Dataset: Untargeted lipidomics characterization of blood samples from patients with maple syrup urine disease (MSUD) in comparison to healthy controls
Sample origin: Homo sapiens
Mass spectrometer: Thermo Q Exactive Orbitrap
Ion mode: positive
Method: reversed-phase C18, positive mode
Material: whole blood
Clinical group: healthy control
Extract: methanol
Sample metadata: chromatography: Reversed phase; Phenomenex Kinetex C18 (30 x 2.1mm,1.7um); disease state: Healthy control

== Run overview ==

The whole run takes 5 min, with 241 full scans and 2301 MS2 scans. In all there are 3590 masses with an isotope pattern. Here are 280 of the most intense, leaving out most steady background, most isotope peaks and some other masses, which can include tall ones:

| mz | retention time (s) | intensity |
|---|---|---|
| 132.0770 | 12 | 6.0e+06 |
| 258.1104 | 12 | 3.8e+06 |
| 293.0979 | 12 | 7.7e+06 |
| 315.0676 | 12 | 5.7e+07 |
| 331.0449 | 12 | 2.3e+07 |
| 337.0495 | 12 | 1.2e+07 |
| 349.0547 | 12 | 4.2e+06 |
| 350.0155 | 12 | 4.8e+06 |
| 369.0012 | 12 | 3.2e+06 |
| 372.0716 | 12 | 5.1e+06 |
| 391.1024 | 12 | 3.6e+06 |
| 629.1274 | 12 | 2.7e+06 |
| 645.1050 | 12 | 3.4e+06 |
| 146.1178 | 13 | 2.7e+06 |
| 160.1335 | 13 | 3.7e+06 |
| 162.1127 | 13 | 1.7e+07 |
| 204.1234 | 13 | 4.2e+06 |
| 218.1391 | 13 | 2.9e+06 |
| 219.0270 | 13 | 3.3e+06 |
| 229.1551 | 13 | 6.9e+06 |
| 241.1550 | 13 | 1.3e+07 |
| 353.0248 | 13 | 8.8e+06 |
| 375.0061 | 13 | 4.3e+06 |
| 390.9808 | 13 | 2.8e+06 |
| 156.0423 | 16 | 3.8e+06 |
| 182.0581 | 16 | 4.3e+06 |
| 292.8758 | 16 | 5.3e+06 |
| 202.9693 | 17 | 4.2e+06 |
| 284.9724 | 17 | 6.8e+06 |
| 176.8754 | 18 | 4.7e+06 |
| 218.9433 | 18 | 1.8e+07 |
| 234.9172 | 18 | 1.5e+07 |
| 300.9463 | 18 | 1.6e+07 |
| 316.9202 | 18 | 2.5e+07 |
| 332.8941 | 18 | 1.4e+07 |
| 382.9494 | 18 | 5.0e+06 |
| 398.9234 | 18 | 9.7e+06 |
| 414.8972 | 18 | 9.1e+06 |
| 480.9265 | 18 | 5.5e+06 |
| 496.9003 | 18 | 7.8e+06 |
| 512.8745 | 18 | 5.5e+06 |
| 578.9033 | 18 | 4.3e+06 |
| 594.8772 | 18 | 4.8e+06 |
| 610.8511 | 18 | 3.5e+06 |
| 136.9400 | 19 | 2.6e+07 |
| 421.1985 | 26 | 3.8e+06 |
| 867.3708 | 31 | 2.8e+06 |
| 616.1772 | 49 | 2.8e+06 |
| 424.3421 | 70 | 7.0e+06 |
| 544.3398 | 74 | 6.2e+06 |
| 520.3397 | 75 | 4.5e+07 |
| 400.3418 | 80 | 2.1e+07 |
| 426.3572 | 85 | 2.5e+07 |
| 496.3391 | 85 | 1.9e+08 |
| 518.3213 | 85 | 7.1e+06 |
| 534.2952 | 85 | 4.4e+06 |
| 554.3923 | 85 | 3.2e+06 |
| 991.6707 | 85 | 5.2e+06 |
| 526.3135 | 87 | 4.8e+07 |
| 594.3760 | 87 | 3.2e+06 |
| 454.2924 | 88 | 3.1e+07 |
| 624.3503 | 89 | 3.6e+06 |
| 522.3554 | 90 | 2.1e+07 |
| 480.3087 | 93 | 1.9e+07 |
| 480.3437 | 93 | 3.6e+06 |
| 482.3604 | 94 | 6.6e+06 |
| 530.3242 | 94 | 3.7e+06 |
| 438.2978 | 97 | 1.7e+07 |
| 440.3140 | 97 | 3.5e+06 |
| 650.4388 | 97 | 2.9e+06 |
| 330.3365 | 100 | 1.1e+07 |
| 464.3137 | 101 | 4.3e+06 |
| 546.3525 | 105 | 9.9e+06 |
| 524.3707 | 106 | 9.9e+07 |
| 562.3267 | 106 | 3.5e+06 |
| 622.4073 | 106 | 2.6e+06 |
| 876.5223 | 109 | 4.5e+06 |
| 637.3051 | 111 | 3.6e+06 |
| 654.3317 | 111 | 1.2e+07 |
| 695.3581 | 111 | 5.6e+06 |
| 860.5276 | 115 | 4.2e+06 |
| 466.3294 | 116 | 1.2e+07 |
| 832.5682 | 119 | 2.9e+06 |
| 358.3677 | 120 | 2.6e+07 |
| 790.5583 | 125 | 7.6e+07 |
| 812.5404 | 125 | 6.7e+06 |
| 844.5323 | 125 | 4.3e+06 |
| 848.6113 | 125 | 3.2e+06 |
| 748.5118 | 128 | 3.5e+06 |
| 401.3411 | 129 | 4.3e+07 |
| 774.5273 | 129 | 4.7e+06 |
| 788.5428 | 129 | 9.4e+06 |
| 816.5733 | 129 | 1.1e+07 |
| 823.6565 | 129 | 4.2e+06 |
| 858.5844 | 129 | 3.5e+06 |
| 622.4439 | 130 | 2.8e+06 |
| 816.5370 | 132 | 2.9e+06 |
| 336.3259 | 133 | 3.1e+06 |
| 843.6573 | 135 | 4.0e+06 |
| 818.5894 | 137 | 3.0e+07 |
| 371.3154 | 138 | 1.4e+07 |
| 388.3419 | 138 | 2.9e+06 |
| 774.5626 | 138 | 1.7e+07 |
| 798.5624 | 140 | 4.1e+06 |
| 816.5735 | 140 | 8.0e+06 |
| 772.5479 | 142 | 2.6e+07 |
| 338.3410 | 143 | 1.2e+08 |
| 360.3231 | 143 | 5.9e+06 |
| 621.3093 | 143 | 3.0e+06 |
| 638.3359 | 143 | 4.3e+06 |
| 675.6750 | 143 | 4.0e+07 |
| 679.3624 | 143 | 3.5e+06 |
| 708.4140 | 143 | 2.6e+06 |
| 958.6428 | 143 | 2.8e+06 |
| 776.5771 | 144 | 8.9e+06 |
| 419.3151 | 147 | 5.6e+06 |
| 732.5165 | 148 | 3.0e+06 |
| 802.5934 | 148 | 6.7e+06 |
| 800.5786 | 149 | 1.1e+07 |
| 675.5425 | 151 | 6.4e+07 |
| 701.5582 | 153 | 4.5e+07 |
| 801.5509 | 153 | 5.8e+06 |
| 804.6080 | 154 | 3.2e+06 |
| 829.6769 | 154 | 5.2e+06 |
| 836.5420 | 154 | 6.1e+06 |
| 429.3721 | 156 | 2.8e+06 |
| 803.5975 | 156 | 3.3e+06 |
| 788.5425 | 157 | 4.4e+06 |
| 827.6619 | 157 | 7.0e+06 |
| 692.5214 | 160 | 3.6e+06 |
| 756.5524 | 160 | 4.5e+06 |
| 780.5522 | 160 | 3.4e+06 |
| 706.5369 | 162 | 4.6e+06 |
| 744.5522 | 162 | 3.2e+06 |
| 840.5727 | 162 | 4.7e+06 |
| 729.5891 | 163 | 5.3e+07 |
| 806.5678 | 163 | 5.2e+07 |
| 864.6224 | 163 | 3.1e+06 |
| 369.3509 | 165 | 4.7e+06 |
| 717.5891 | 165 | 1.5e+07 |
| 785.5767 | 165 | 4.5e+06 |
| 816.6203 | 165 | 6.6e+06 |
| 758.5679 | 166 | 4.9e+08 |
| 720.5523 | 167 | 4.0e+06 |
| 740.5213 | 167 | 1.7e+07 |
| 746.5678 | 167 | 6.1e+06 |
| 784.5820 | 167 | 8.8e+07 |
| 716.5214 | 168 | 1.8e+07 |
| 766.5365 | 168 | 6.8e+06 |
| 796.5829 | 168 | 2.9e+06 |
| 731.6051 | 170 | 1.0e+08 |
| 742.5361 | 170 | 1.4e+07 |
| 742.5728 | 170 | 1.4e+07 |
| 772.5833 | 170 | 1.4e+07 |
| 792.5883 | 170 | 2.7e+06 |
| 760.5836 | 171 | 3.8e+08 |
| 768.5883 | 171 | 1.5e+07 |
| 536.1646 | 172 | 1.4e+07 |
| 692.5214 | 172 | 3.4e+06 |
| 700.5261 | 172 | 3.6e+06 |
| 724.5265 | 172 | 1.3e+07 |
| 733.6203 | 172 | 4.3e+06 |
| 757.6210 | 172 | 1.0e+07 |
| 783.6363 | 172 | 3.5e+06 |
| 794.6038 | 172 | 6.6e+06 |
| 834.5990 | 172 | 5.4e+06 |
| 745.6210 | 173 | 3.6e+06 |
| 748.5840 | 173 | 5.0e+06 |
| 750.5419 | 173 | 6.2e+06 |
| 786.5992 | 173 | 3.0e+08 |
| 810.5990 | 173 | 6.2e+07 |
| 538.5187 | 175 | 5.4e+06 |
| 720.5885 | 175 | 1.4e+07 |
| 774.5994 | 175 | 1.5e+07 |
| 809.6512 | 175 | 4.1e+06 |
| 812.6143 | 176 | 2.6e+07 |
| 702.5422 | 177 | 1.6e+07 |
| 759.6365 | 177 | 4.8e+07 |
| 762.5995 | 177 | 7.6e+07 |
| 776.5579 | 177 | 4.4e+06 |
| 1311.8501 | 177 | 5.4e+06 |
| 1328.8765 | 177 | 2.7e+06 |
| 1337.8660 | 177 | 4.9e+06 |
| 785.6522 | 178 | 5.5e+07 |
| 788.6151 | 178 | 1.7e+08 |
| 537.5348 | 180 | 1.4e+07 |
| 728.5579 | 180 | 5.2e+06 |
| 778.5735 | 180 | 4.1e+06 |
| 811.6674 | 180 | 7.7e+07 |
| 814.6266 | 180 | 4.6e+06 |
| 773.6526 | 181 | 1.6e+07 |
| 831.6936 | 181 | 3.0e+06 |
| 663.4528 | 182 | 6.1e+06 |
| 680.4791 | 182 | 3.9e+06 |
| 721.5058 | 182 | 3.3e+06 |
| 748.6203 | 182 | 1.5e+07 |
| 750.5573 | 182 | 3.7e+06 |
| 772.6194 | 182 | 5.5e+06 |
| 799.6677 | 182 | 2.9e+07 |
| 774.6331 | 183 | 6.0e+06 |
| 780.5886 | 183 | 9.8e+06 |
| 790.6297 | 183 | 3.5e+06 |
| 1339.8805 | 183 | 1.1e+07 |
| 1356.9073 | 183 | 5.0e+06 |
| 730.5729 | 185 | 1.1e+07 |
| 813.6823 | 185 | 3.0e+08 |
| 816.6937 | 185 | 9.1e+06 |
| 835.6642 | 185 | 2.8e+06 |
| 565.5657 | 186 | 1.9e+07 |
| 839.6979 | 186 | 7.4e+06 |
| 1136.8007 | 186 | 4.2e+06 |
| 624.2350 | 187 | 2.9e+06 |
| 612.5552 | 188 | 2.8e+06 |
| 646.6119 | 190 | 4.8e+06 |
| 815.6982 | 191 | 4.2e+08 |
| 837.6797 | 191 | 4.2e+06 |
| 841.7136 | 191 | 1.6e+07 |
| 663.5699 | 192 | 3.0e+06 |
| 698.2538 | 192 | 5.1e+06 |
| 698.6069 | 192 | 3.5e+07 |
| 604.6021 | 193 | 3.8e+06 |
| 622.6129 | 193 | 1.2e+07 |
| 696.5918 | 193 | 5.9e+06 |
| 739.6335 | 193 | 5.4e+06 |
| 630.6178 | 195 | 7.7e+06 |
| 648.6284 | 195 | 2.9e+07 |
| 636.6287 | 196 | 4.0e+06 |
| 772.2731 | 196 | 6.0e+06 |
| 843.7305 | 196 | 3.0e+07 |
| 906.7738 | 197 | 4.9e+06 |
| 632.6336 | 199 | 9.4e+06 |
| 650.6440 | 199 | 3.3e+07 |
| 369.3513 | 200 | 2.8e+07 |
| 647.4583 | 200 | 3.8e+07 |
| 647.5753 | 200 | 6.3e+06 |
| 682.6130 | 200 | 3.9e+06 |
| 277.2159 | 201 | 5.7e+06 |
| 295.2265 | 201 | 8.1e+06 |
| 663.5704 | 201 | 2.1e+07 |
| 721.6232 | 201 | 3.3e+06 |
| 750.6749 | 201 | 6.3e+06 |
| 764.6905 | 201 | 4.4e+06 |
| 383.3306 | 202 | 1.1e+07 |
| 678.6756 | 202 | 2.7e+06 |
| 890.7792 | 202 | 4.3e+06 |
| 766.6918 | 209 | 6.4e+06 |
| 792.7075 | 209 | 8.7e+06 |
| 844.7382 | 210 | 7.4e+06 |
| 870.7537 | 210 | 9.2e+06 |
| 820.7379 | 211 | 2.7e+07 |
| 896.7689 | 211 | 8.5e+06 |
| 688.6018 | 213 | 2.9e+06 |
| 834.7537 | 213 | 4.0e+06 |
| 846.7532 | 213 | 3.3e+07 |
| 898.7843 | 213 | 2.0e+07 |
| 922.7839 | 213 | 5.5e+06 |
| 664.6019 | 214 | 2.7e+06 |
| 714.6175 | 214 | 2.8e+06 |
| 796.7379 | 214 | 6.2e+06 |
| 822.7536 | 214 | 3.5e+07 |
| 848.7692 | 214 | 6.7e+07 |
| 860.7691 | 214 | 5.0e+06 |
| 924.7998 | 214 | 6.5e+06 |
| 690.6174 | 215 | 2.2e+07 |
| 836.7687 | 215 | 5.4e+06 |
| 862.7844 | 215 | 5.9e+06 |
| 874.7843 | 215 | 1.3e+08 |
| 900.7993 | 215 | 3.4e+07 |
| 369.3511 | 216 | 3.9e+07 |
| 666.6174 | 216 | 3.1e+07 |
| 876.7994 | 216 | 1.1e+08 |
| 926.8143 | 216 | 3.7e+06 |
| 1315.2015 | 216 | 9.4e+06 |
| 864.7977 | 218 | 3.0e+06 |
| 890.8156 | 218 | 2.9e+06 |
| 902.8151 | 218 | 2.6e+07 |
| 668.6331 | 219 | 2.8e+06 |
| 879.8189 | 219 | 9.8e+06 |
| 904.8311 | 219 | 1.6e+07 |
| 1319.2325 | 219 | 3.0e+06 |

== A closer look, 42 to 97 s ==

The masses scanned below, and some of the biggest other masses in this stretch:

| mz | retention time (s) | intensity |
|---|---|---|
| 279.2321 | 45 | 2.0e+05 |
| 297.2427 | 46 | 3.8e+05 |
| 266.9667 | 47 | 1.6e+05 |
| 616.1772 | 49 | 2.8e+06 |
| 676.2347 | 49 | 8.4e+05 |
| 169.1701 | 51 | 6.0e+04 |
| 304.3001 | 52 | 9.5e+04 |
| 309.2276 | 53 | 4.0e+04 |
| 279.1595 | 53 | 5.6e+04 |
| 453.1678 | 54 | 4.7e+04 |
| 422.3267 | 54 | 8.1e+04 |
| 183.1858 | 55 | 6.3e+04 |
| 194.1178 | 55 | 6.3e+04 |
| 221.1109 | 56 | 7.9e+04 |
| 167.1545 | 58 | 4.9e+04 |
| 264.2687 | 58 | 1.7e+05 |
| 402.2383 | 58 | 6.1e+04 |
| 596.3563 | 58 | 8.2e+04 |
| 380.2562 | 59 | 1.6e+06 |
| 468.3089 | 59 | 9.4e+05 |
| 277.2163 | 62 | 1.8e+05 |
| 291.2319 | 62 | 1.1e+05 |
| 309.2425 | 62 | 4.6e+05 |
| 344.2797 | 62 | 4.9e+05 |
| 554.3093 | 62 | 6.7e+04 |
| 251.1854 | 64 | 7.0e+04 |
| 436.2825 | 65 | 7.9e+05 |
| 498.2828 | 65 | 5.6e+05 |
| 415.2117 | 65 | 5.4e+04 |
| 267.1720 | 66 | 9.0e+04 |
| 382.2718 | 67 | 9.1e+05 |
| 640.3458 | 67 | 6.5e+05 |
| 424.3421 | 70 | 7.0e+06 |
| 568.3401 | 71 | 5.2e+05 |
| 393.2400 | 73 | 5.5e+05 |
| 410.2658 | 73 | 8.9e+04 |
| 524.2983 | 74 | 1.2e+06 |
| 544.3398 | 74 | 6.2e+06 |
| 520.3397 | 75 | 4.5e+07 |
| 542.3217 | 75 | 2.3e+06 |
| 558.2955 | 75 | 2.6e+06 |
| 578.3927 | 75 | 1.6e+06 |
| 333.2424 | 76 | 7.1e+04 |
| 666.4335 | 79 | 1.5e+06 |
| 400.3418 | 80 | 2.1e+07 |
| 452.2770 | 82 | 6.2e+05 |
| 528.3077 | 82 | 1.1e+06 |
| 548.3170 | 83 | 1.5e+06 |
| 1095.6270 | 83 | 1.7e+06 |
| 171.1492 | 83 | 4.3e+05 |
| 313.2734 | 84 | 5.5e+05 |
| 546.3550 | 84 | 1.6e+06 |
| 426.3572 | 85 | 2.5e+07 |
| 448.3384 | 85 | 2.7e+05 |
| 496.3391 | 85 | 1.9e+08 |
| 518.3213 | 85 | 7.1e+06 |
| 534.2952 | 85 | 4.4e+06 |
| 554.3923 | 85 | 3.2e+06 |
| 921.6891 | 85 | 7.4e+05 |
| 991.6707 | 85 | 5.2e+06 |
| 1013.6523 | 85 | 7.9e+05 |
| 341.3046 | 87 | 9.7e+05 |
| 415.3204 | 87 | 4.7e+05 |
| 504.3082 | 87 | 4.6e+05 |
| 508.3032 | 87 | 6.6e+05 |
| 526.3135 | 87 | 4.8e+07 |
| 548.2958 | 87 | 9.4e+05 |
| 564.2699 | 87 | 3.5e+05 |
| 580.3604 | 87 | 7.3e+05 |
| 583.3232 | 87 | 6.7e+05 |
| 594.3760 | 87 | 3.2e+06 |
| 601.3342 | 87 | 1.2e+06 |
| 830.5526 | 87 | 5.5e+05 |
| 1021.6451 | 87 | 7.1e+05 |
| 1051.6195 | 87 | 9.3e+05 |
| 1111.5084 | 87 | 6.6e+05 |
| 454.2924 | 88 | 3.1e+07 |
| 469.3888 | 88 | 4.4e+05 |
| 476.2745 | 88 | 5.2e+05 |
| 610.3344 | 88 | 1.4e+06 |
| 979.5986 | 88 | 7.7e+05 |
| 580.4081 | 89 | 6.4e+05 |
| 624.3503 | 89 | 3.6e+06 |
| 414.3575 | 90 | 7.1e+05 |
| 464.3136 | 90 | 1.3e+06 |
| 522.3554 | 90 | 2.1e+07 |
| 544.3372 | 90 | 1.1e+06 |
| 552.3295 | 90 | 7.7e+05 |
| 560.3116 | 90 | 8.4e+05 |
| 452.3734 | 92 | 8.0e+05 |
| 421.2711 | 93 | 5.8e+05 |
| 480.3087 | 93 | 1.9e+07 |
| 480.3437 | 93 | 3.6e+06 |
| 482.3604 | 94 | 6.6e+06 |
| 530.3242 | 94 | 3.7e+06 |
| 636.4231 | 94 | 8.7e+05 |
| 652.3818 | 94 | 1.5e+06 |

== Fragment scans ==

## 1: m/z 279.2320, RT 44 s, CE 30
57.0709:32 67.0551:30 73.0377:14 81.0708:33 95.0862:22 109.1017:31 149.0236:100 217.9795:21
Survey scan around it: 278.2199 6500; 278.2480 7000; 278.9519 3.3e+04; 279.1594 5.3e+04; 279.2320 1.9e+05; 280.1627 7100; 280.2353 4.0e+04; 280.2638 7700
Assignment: The ion is C18H31O2+. (p = 1.00).
Peak formulas, by exact mass: 57.0709 = C4H9+ | 67.0551 = C5H7+ | 81.0708 = C6H9+ | 95.0862 = C7H11+ | 109.1017 = C8H13+

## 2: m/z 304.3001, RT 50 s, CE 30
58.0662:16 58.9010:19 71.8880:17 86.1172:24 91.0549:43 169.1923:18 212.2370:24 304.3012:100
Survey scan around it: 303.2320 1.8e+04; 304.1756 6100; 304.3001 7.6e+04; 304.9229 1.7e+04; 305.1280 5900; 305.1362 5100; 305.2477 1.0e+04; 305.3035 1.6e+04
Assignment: [M]+ of C21H38N; a weak lead is Benzododecinium, CCCCCCCCCCCC[N+](C)(C)Cc1ccccc1 or something close to it.

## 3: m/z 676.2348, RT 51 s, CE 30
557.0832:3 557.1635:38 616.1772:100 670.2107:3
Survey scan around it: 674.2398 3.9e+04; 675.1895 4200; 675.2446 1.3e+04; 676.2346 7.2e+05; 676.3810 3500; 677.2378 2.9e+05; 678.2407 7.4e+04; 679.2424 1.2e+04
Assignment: Candidate ion formulas, none certain: C43H34NO7+, score 0.24.

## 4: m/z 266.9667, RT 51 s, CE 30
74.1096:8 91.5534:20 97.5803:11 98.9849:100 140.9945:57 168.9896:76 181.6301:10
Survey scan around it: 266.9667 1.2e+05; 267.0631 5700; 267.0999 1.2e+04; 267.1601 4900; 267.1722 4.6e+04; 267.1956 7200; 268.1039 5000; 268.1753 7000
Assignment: The ion is C3H9O10P2+. A better scan would help confirm this.

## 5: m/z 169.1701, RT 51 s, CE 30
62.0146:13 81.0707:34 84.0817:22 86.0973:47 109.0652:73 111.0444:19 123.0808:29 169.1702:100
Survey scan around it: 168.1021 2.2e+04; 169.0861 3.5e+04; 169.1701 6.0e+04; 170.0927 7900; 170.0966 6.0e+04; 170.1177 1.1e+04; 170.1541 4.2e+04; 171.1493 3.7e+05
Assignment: Tentative composition C10H21N2+. This spectrum alone may not be enough to confirm it. The spectrum may be mixed.

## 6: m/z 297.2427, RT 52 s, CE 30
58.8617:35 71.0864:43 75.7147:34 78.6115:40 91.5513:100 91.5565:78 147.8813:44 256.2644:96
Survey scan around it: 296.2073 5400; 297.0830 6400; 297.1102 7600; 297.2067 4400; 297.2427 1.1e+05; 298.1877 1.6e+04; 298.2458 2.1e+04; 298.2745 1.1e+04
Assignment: Tentative composition C18H33O3+. A better scan would help confirm this. Much of the strong signal is not assigned to this ion.

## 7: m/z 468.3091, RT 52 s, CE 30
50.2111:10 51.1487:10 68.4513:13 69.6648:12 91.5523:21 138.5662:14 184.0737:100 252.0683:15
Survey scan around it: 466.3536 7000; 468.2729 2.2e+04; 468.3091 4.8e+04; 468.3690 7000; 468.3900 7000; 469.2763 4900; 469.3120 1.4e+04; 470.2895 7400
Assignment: The ion is C22H47NO7P+. (p = 0.98). Likely class: Glycerophospholipids. A better scan would help confirm this.
Peak formulas, by exact mass: 184.0737 = C5H15NO4P+

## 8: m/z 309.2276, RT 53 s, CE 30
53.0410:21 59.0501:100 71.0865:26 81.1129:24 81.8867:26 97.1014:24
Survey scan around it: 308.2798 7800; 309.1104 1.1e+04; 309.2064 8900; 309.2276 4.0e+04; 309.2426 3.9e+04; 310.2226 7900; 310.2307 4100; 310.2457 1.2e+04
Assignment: [M+H]+ of C15H32O6, probably PPG (5), CC(O)COC(C)COC(C)COC(C)COC(C)CO. (p = 0.74) The spectrum may be mixed.
Possible structures for C15H32O6 [M+H]+ (probability): 74% PPG (5), CC(O)COC(C)COC(C)COC(C)COC(C)CO | 26% something else
Peak formulas, by exact mass: 59.0501 = C3H7O+ | 71.0865 = C5H11+ | 97.1014 = C7H13+

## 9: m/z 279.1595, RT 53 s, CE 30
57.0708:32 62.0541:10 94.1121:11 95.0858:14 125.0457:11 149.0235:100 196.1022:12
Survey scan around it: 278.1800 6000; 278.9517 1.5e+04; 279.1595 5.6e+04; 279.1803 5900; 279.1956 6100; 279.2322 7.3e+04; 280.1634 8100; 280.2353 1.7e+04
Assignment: [M+H]+ of C16H22O4; a weak lead is Dibutyl phthalate, CCCCOC(=O)c1ccccc1C(=O)OCCCC or something close to it. (p = 0.56) Likely class: Benzene and substituted derivatives. The spectrum may be mixed.
Peak formulas, by exact mass: 57.0708 = C4H9+ | 95.0858 = C7H11+ | 149.0235 = C8H5O3+

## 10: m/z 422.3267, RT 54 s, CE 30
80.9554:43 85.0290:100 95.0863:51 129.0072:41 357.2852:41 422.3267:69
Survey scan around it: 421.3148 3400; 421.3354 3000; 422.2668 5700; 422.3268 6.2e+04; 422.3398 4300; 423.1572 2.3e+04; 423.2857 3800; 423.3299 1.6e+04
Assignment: Tentative composition C25H44NO4+. (p = 0.53).
Peak formulas, by exact mass: 85.0290 = C4H5O2+ | 95.0863 = C7H11+ | 129.0072 = C4H3NO4+• | 422.3267 = C25H44NO4+ (precursor)

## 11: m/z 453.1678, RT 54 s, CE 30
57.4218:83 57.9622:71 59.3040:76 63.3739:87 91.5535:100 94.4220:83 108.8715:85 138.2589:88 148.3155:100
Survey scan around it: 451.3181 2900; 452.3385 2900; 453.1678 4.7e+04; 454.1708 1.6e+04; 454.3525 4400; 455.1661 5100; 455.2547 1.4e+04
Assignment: Tentative composition C24H30KO6+. This ion alone may not settle the call. Much of the strong signal is not assigned to this ion.

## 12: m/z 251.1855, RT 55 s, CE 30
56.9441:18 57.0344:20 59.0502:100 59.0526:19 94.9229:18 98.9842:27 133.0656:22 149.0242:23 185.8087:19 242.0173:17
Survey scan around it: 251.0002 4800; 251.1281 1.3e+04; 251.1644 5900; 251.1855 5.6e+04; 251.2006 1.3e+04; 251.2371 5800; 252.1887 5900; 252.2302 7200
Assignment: [M+H]+ of C12H26O5; best candidate, uncertain: Tetrapropylene glycol, CC(O)COC(C)COC(C)COC(C)CO. Much of the strong signal is not assigned to this ion. The spectrum may be mixed.

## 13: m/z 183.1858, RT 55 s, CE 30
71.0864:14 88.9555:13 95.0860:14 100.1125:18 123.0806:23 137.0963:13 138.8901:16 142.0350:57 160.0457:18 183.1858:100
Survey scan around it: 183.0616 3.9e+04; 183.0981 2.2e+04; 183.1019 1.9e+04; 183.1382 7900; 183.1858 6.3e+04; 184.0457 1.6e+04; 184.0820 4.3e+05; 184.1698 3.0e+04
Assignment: By mass alone: 100.1125 C6H14N+, 95.0860 C7H11+, 71.0864 C5H11+. The spectrum may be mixed.

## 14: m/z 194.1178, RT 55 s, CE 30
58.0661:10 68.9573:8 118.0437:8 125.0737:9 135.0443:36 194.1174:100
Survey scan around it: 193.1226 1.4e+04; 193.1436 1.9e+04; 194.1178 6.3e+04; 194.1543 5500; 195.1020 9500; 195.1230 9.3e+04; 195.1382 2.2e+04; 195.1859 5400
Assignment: Precursor loses C3H9N to 135.0443. By mass alone: 58.0661 C3H8N+.

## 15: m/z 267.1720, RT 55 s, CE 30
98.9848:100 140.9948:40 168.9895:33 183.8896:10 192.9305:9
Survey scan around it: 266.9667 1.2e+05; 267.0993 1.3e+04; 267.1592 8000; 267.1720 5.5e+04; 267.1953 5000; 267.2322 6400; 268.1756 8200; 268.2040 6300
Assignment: [M+H]+ of C12H27O4P; a weak lead is Tributyl phosphate, CCCCOP(=O)(OCCCC)OCCCC or something close to it. (p = 0.56) The spectrum may be mixed.
Possible structures for C12H27O4P [M+H]+ (probability): 32% Tributyl phosphate, CCCCOP(=O)(OCCCC)OCCCC | 4% Triisobutyl phosphate, CC(C)COP(=O)(OCC(C)C)OCC(C)C | 64% something else
Peak formulas, by exact mass: 98.9848 = H4O4P+

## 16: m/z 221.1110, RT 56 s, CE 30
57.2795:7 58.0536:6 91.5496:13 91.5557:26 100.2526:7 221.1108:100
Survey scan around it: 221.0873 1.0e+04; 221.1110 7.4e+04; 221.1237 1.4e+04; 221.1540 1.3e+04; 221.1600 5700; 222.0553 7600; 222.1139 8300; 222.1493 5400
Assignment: Tentative composition C12H17N2S+. A better scan would help confirm this.

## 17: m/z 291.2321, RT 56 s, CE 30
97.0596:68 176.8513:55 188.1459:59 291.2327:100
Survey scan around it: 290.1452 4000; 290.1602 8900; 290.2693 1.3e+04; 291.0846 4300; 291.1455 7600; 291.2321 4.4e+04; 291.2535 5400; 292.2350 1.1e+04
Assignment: Tentative composition C19H31O2+. This ion alone may not settle the call.

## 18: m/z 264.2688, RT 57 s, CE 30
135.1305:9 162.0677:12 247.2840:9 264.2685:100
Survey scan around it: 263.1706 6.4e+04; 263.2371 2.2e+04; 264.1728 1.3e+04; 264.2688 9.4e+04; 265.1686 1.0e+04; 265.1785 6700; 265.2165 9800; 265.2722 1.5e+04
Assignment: Tentative composition C18H34N+. Possibly formed in the source.

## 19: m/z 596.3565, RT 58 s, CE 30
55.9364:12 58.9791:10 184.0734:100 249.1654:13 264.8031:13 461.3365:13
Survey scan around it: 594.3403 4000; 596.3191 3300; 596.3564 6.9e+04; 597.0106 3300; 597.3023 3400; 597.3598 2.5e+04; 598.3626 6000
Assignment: A weak lead: PC 20:1;O2, C28H54NO10P, [M+H]+. (p = 0.51).
Peak formulas, by exact mass: 184.0734 = C5H15NO4P+ | 249.1654 = C19H21+

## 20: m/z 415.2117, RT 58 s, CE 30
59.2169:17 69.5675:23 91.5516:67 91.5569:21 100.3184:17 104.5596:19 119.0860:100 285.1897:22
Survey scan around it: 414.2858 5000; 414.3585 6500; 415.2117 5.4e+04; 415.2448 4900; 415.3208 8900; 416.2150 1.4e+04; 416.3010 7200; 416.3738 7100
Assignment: Tentative composition C24H31O6+. A better scan would help confirm this. Much of the strong signal is not assigned to this ion.

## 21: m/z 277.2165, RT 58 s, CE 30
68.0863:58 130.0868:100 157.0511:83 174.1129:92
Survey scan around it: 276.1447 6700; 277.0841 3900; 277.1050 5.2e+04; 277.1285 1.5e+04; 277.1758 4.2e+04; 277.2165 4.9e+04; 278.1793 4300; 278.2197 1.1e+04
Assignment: Tentative composition C18H29O2+. Possibly formed in the source. Much of the strong signal is not assigned to this ion. The spectrum may be mixed.

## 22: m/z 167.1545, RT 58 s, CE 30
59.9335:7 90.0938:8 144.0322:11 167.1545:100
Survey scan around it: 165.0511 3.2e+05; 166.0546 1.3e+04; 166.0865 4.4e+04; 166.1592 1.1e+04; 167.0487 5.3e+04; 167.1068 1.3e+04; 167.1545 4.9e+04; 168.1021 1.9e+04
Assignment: Tentative composition C10H19N2+. The spectrum may be mixed.

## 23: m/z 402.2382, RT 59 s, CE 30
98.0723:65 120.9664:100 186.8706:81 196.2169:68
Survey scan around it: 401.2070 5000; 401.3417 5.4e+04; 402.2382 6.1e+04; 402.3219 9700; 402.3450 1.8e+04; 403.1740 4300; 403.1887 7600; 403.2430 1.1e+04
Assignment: Tentative composition C18H38NNaO5P+. Much of the strong signal is not assigned to this ion.

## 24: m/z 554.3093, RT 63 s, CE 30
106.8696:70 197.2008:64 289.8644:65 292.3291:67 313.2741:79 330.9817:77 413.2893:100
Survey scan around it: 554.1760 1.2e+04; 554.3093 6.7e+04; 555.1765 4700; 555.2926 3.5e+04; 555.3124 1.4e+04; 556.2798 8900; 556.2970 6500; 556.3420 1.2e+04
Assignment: Tentative composition C25H49NO10P+. Much of the strong signal is not assigned to this ion.

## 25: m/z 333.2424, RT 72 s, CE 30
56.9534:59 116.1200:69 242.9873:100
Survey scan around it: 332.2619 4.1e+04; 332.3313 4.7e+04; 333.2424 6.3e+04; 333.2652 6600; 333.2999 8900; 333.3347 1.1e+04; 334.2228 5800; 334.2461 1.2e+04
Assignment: Tentative composition C21H33O3+. Much of the strong signal is not assigned to this ion.

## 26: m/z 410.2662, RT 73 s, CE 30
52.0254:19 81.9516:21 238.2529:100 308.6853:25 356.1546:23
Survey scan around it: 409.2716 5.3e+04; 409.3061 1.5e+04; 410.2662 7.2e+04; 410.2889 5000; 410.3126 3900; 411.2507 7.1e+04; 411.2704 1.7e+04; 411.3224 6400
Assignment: The ion is C19H41NO6P+. This ion alone may not settle the call.

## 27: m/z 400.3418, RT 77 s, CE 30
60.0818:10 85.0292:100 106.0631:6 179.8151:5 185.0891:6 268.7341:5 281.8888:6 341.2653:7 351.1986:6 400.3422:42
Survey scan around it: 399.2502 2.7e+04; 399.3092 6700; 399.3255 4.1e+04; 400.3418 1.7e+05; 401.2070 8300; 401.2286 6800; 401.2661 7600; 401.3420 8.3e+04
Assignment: The ion is C23H46NO4+. A better scan would help confirm this. (p = 0.98).
Peak formulas, by exact mass: 60.0818 = C3H10N+ | 85.0292 = C4H5O2+ | 400.3422 = C23H46NO4+ (precursor)

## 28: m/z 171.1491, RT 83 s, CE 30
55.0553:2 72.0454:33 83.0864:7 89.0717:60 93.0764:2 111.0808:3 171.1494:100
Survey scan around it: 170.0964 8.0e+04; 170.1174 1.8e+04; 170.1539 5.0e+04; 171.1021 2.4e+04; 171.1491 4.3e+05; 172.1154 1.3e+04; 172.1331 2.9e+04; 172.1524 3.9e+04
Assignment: C9H19N2O+; most likely C9H18N2O as [M+H]+. No structure assigned. (p = 0.90).
Possible structures for C9H18N2O [M+H]+ (probability): 28% 3-Cyclohexyl-1,1-dimethylurea, CN(C)C(=O)NC1CCCCC1 | 72% something else
Peak formulas, by exact mass: 72.0454 = C3H6NO+ (loss of C6H13N) | 83.0864 = C6H11+ (loss of C3H8N2O) | 89.0717 = C3H9N2O+ (loss of C6H10) | 111.0808 = C7H11O+ (loss of C2H8N2) | 171.1494 = C9H19N2O+ (precursor)

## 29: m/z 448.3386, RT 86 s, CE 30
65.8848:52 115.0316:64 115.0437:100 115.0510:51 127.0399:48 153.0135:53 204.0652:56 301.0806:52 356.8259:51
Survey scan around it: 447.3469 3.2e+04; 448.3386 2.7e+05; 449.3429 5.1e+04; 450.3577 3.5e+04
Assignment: The ion is C25H47NNaO4+. This ion alone may not settle the call. Much of the strong signal is not assigned to this ion.

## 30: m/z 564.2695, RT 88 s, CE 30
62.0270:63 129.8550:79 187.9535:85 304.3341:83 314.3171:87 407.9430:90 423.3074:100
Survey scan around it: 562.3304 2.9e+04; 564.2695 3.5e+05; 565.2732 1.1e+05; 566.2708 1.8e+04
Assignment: The ion is C24H48KNO9P+. This ion alone may not settle the call. Much of the strong signal is not assigned to this ion.

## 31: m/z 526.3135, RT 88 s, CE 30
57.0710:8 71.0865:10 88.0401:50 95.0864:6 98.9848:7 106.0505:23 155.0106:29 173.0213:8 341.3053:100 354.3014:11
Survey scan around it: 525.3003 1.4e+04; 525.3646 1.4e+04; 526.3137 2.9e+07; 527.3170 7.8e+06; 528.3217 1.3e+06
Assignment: Appears at about the same time as scan 30, and the two masses fit one molecule, C24H48NO9P, as [M+K]+ there and [M+H]+ here. [M+H]+ of C24H48NO9P. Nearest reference: LPS 18:0; the fit is partial. Belongs to lysophosphatidylserine.
Peak formulas, by exact mass: 95.0864 = C7H11+ | 98.9848 = H4O4P+ | 106.0505 = C3H8NO3+ | 155.0106 = C3H8O5P+ | 173.0213 = C3H10O6P+ | 341.3053 = C21H41O3+ | 354.3014 = C21H40NO3+

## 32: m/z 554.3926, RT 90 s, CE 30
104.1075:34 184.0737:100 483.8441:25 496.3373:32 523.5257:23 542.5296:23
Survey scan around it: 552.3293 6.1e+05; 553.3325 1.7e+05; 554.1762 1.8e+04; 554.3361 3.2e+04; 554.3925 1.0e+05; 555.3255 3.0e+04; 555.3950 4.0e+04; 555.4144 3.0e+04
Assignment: Tentative composition C26H57N3O7P+. A better scan would help confirm this. (p = 0.71).
Peak formulas, by exact mass: 104.1075 = C5H14NO+

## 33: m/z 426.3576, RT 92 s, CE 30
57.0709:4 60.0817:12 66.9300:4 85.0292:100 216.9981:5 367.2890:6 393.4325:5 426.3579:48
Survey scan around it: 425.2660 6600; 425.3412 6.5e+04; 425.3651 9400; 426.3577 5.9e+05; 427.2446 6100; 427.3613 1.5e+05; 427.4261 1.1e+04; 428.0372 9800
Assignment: Lipid: CAR 18:1 (C25H47NO4, [M+H]+).
Peak formulas, by exact mass: 60.0817 = C3H10N+ | 85.0292 = C4H5O2+ | 426.3579 = C25H48NO4+ (precursor)

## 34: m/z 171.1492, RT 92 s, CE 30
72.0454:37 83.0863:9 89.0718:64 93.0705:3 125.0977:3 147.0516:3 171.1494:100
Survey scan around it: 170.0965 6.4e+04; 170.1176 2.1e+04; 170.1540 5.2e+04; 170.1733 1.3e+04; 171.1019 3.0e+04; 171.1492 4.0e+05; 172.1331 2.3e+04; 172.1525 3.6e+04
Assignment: C9H19N2O+; most likely C9H18N2O as [M+H]+. No structure assigned. (p = 0.90).
Possible structures for C9H18N2O [M+H]+ (probability): 28% 3-Cyclohexyl-1,1-dimethylurea, CN(C)C(=O)NC1CCCCC1 | 72% something else
Peak formulas, by exact mass: 72.0454 = C3H6NO+ (loss of C6H13N) | 83.0863 = C6H11+ (loss of C3H8N2O) | 89.0718 = C3H9N2O+ (loss of C6H10) | 93.0705 = C7H9+ | 125.0977 = C8H13O+ (loss of CH6N2) | 171.1494 = C9H19N2O+ (precursor)

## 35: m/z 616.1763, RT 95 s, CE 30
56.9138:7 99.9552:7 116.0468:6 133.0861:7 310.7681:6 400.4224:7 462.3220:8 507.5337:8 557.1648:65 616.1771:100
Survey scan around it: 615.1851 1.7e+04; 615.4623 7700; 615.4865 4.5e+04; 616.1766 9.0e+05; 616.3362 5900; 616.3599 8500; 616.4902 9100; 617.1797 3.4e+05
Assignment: Candidate ion formulas, none certain: C28H30N3O13+, score 0.10.

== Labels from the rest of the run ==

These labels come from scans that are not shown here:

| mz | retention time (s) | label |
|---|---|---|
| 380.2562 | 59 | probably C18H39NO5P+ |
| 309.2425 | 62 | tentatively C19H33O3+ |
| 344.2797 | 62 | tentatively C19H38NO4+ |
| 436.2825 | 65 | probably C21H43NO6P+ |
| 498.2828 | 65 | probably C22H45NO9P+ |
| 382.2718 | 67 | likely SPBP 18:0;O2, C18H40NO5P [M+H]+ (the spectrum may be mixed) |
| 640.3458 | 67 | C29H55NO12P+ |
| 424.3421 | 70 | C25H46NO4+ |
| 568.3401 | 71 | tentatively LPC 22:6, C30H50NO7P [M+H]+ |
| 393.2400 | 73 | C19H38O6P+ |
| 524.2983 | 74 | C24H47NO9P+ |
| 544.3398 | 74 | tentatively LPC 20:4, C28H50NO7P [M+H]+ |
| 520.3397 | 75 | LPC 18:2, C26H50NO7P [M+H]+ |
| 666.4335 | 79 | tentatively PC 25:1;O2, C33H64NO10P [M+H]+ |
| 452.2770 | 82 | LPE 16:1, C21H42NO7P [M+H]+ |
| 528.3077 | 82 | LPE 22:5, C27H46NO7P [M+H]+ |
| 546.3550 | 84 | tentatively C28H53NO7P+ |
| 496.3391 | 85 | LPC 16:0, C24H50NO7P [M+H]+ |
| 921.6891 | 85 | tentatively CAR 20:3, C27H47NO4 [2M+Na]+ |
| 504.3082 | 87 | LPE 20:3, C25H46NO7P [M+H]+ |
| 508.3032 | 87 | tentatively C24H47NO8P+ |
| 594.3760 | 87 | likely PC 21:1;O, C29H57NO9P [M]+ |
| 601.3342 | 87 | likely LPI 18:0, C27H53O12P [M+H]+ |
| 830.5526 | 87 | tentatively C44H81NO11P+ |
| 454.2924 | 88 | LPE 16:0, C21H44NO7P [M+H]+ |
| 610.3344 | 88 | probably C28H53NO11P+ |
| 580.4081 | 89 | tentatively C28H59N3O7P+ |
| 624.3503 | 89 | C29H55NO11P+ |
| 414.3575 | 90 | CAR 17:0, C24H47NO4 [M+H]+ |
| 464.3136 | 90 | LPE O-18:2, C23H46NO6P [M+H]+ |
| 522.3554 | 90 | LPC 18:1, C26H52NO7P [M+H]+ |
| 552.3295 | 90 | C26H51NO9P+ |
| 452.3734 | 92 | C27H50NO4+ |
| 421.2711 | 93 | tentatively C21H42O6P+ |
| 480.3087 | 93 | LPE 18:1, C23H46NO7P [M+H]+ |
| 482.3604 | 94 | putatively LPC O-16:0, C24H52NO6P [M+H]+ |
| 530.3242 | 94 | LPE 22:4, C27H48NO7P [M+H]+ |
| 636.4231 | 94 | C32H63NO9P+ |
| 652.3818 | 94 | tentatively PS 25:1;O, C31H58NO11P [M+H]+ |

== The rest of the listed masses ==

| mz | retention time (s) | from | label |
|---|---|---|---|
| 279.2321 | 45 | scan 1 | C18H31O2+ |
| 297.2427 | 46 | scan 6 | tentatively C18H33O3+ (the spectrum may be mixed) |
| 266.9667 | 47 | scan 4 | probably C3H9O10P2+ |
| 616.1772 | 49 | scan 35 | unassigned |
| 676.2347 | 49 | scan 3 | unassigned |
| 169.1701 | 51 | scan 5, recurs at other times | tentatively C10H21N2+ (the spectrum may be mixed) (perhaps background, or a peak's tail) |
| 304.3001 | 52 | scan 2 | tentatively Benzododecinium or an isomer, C21H38N [M]+, usually a lab contaminant |
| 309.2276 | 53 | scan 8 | likely PPG (5), C15H32O6 [M+H]+ (the spectrum may be mixed), usually a lab contaminant |
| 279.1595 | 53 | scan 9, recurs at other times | tentatively Dibutyl phthalate or an isomer, C16H22O4 [M+H]+ (the spectrum may be mixed), usually a lab contaminant (perhaps background, or a peak's tail) |
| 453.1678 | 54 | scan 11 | tentatively C24H30KO6+ (the spectrum may be mixed) |
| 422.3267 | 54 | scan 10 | tentatively C25H44NO4+ |
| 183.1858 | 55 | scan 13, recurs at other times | unassigned (perhaps background, or a peak's tail) |
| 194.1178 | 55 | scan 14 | unassigned |
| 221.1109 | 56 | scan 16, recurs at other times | tentatively C12H17N2S+ (perhaps background, or a peak's tail) |
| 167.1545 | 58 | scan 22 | tentatively C10H19N2+ (the spectrum may be mixed) |
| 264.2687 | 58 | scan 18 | tentatively C18H34N+ |
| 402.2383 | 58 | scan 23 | tentatively C18H38NNaO5P+ (the spectrum may be mixed) |
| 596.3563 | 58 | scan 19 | tentatively PC 20:1;O2, C28H54NO10P [M+H]+ |
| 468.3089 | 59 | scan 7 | probably C22H47NO7P+ |
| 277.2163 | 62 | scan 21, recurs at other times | tentatively C18H29O2+ (the spectrum may be mixed) (perhaps background, or a peak's tail) |
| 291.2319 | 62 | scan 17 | tentatively C19H31O2+ |
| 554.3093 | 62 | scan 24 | tentatively C25H49NO10P+ (the spectrum may be mixed) |
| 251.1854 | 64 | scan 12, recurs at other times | tentatively Tetrapropylene glycol, C12H26O5 [M+H]+ (the spectrum may be mixed), usually a lab contaminant (perhaps background, or a peak's tail) |
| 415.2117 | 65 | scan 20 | tentatively C24H31O6+ (the spectrum may be mixed) |
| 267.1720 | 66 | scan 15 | tentatively Tributyl phosphate or an isomer, C12H27O4P [M+H]+ (the spectrum may be mixed), usually a lab contaminant |
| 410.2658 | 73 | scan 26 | probably C19H41NO6P+ |
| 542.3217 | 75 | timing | probably [M+Na]+ of the molecule that gives 520.3397 (LPC 18:2) |
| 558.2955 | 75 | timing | probably [M+K]+ of the molecule that gives 520.3397 (LPC 18:2) |
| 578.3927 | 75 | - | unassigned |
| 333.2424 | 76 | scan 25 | tentatively C21H33O3+ (the spectrum may be mixed) |
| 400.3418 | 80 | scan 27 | probably C23H46NO4+ |
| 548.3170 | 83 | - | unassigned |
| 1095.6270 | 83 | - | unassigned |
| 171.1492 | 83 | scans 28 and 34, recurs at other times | probably C9H18N2O [M+H]+ (perhaps background, or a peak's tail) |
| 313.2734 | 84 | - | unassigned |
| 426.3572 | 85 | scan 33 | CAR 18:1, C25H47NO4 [M+H]+ |
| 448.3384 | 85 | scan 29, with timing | probably [M+Na]+ of the molecule that gives 426.3572 (CAR 18:1) |
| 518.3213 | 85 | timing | probably [M+Na]+ of the molecule that gives 496.3391 (LPC 16:0) |
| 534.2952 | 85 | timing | probably [M+K]+ of the molecule that gives 496.3391 (LPC 16:0) |
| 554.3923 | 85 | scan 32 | tentatively C26H57N3O7P+ |
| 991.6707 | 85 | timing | probably [2M+H]+ of the molecule that gives 496.3391 (LPC 16:0) |
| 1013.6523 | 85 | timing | probably [2M+Na]+ of the molecule that gives 496.3391 (LPC 16:0) |
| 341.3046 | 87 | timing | probably an in-source fragment of the molecule that gives 526.3135 (tentatively LPS 18:0 or an isomer) |
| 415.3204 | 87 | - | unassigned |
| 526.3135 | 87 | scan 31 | tentatively LPS 18:0 or an isomer, C24H48NO9P [M+H]+ |
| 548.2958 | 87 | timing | probably [M+Na]+ of the molecule that gives 526.3135 (tentatively LPS 18:0 or an isomer) |
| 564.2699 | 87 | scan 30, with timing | probably [M+K]+ of the molecule that gives 526.3135 (tentatively LPS 18:0 or an isomer) |
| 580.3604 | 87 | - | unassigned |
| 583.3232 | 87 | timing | probably [M+H-H2O]+ of the molecule that gives 601.3342 (likely LPI 18:0) |
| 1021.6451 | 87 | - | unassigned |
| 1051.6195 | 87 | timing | probably [2M+H]+ of the molecule that gives 526.3135 (tentatively LPS 18:0 or an isomer) |
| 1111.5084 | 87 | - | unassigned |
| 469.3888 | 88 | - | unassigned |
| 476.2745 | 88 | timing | probably [M+Na]+ of the molecule that gives 454.2924 (LPE 16:0) |
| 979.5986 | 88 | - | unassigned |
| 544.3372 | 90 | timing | probably [M+Na]+ of the molecule that gives 522.3554 (LPC 18:1) |
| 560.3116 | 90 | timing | probably [M+K]+ of the molecule that gives 522.3554 (LPC 18:1) |
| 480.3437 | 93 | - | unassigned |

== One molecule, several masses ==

- At 75 s, 3 masses probably come from one molecule, LPC 18:2 (C26H50NO7P): 520.3397 [M+H]+, 542.3217 [M+Na]+ and 558.2955 [M+K]+.
- At 85 s, 2 masses probably come from one molecule, CAR 18:1 (C25H47NO4): 426.3572 [M+H]+ and 448.3384 [M+Na]+.
- At 85 s, 5 masses probably come from one molecule, LPC 16:0 (C24H50NO7P): 496.3391 [M+H]+, 518.3213 [M+Na]+, 534.2952 [M+K]+, 991.6707 [2M+H]+ and 1013.6523 [2M+Na]+.
- At 87 s, 2 masses probably come from one molecule, likely LPI 18:0 (C27H53O12P): 601.3342 [M+H]+ and 583.3232 [M+H-H2O]+.
- At 87 s, 5 masses probably come from one molecule, tentatively LPS 18:0 or an isomer (C24H48NO9P): 526.3135 [M+H]+, 548.2958 [M+Na]+, 564.2699 [M+K]+, 1051.6195 [2M+H]+ and 341.3046 fragment.
- At 88 s, 2 masses probably come from one molecule, LPE 16:0 (C21H44NO7P): 454.2924 [M+H]+ and 476.2745 [M+Na]+.
- At 90 s, 3 masses probably come from one molecule, LPC 18:1 (C26H52NO7P): 522.3554 [M+H]+, 544.3372 [M+Na]+ and 560.3116 [M+K]+.